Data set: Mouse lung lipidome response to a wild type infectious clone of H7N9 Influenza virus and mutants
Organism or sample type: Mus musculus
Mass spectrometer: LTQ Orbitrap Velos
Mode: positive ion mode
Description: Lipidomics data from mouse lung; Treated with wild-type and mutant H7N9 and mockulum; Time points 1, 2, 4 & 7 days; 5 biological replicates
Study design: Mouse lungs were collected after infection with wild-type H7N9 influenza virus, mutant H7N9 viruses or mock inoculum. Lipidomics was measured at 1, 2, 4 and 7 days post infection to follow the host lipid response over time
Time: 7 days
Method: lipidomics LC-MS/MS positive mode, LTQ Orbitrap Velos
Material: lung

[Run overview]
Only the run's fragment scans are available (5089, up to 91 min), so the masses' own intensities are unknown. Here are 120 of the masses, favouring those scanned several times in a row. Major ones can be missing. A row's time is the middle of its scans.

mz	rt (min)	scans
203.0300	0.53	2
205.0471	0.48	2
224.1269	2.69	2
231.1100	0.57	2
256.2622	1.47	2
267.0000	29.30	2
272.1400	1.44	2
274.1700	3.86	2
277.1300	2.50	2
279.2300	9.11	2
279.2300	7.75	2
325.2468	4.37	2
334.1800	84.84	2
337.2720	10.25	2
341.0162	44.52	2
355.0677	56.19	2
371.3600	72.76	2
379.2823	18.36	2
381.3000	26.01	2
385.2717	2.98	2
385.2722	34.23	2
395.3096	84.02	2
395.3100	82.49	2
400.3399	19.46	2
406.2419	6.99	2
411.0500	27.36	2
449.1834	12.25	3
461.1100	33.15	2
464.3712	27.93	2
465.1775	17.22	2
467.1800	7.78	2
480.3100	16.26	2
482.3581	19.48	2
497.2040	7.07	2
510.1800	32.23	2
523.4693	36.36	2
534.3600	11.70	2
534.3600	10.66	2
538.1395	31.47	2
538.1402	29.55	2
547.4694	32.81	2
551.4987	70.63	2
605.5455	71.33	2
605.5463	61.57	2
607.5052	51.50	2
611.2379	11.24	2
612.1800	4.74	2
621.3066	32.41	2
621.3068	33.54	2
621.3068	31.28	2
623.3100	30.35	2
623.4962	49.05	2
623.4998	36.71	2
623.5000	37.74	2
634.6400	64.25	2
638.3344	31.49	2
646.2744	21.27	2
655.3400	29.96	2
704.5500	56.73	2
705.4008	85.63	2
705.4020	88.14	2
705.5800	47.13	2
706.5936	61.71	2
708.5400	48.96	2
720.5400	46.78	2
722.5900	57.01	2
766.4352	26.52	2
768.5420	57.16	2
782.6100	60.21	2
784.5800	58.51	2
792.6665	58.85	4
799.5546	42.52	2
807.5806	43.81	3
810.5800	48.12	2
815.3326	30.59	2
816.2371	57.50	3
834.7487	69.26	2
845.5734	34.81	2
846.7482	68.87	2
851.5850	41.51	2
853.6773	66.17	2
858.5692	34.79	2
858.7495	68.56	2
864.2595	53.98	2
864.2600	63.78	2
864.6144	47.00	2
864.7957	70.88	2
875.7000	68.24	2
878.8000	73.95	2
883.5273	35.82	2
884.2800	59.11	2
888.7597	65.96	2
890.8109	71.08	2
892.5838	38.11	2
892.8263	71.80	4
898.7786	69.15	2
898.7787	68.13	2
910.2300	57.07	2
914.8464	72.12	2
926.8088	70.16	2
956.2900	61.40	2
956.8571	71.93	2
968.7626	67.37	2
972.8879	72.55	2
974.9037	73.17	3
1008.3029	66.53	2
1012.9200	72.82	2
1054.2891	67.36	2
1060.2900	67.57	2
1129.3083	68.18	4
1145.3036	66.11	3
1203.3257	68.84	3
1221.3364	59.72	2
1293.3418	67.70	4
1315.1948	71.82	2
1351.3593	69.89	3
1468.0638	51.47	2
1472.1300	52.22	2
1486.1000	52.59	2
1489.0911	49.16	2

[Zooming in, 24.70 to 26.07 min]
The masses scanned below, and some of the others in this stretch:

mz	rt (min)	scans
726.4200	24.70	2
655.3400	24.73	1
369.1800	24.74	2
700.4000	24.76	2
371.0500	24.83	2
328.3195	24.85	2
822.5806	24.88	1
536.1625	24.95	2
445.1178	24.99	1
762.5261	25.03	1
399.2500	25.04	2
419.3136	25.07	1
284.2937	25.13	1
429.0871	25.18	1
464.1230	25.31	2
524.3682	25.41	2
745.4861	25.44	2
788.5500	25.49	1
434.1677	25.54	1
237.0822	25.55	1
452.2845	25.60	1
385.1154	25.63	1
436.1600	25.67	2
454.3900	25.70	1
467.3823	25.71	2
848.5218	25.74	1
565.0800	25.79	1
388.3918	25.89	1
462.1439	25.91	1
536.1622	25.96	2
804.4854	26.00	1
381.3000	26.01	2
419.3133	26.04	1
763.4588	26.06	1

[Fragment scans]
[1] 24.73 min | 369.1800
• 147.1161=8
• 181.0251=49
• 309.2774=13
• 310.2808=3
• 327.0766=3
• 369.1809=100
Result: Small ions: 147.1161 C11H15+. Tentative formulas, best first: C19H30O5P+, score 0.26.

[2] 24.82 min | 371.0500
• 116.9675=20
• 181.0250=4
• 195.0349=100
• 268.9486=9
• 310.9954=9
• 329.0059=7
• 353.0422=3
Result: Likely metal adduct ion. A better scan would help confirm this. (p = 0.69)

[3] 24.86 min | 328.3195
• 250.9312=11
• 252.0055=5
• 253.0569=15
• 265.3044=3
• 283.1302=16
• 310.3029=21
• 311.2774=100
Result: Ion formula probably C20H42NO2+. A better scan would help confirm this. Much of the strong signal is not assigned to this ion.

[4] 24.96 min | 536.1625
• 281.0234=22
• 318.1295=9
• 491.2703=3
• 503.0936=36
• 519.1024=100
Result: Likely siloxane background ion. A better scan would help confirm this. (p = 0.93)

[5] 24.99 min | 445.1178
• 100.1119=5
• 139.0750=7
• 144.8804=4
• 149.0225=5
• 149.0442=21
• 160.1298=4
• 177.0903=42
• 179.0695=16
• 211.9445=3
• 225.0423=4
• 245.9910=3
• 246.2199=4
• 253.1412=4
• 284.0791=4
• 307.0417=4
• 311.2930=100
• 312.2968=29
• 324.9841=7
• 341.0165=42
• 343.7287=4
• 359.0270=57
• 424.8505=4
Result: Likely siloxane background ion. (p = 0.95)

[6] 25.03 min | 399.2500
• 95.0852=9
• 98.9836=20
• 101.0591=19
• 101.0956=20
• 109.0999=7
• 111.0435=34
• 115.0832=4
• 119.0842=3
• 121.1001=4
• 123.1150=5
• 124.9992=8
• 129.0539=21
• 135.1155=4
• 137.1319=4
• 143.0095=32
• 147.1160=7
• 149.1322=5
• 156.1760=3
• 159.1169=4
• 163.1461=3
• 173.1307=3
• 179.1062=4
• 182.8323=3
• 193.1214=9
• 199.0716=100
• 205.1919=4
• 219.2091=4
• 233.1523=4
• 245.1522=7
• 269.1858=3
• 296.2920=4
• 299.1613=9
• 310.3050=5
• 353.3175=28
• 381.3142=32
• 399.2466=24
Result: [M+H]+ of C18H39O7P; probably Tri(butoxyethyl)phosphate, CCCCOCCOP(=O)(OCCOCCCC)OCCOCCCC or a near isomer. (p = 0.80). Likely class: Organic phosphoric acids and derivatives.
Peaks:
  m/z 399.2466 C18H40O7P+ (precursor)
  m/z 299.1613 C12H28O6P+
  m/z 233.1523 C15H21O2+
  m/z 199.0716 C6H16O5P+
  m/z 193.1214 C12H17O2+
  m/z 149.1322 C11H17+
  m/z 147.1160 C11H15+
  m/z 143.0095 C2H8O5P+
  m/z 137.1319 C10H17+
  m/z 129.0539 C6H9O3+
  m/z 124.9992 C2H6O4P+
  m/z 121.1001 C9H13+
  m/z 111.0435 C6H7O2+
  m/z 109.0999 C8H13+
  m/z 101.0956 C6H13O+
  m/z 101.0591 C5H9O2+
  m/z 98.9836 H4O4P+
  m/z 95.0852 C7H11+
Possible structures for C18H39O7P [M+H]+ (probability):
  Tri(butoxyethyl)phosphate, CCCCOCCOP(=O)(OCCOCCCC)OCCOCCCC, p=38%
  something else, p=62%

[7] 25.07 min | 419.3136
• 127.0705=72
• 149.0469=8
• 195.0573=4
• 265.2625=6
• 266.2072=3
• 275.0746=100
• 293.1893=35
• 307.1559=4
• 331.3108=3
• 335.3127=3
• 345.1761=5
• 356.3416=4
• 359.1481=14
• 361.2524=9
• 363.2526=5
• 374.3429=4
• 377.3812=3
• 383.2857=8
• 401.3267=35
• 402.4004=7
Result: Ion formula probably C26H43O4+. A better scan would help confirm this. Much of the strong signal is not assigned to this ion.

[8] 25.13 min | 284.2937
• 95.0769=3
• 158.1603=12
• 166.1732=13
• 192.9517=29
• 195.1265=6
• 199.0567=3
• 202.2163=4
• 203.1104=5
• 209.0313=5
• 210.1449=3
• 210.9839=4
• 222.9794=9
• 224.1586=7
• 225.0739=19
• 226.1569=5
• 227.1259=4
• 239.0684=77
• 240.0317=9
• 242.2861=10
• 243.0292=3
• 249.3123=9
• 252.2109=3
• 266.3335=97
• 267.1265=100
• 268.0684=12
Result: Ion formula probably C18H38NO+. Much of the strong signal is not assigned to this ion.

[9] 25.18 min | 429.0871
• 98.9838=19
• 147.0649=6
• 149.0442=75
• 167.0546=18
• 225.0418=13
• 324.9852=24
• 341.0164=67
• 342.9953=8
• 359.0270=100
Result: Likely siloxane background ion. (p = 0.95)

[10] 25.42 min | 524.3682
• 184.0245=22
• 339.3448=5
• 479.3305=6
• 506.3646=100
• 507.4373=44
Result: The ion is C26H55NO7P+. A better scan would help confirm this.

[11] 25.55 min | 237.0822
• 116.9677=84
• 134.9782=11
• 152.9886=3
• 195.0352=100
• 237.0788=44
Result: Likely inorganic or metal-containing ion. (p = 0.93)

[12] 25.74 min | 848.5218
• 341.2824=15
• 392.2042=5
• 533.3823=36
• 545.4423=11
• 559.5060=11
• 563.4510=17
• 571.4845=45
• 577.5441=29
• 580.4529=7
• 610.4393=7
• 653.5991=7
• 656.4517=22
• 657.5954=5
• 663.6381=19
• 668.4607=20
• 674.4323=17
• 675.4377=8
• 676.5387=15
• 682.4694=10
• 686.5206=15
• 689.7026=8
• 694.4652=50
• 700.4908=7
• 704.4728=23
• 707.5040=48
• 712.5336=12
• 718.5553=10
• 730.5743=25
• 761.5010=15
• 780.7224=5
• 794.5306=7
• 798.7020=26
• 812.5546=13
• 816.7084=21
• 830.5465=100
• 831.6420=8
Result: Neutral losses: C2H8NO4P to 707.5040, C6H12O6 to 668.4607.

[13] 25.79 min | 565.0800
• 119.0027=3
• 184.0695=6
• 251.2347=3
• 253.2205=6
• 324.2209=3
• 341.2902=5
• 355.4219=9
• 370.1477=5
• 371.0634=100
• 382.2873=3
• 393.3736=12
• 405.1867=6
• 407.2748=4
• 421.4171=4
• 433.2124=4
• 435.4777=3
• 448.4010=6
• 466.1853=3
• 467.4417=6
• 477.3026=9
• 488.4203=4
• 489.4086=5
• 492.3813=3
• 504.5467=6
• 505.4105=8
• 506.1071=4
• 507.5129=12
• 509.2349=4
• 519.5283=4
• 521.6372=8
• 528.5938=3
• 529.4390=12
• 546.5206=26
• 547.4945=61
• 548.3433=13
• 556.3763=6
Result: Ion formula probably C16H27N2O16P2+. A better scan would help confirm this.

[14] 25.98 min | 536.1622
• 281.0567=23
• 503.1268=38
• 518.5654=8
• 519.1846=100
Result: Likely siloxane background ion. A better scan would help confirm this. (p = 0.93)

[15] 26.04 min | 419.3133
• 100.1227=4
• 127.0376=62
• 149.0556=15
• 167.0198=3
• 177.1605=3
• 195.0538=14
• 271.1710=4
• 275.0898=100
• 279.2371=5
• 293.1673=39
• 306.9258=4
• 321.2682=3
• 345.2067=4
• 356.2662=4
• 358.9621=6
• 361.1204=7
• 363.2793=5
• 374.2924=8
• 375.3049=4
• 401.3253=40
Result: Ion formula probably C26H43O4+. A better scan would help confirm this. Much of the strong signal is not assigned to this ion.

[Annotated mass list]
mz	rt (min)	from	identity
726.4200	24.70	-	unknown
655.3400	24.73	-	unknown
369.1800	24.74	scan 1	unknown
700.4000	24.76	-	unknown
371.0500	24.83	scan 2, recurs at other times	probably a metal adduct ion (perhaps background, or a peak's tail)
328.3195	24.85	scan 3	tentatively C20H42NO2+ (the spectrum may be mixed)
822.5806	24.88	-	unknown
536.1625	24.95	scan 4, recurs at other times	probably a siloxane background ion (perhaps background, or a peak's tail)
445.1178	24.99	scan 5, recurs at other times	probably a siloxane background ion (perhaps background, or a peak's tail)
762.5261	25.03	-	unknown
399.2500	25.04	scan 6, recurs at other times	likely Tri(butoxyethyl)phosphate or an isomer, C18H39O7P [M+H]+, usually a lab contaminant (perhaps background, or a peak's tail)
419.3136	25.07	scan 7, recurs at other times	tentatively C26H43O4+ (the spectrum may be mixed) (perhaps background, or a peak's tail)
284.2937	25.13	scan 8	tentatively C18H38NO+ (the spectrum may be mixed)
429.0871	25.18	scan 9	probably a siloxane background ion
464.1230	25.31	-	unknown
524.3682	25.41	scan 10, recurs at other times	probably C26H55NO7P+ (perhaps background, or a peak's tail)
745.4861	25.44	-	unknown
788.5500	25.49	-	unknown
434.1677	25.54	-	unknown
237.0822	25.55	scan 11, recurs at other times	probably an inorganic or metal-containing ion (perhaps background, or a peak's tail)
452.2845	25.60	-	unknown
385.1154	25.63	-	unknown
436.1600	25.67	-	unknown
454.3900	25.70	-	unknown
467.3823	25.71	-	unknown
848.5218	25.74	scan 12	unknown
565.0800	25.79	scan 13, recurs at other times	tentatively C16H27N2O16P2+ (perhaps background, or a peak's tail)
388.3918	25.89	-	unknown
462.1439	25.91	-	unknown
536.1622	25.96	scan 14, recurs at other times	probably a siloxane background ion (perhaps background, or a peak's tail)
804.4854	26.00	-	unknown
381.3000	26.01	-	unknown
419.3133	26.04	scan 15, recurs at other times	tentatively C26H43O4+ (the spectrum may be mixed) (perhaps background, or a peak's tail)
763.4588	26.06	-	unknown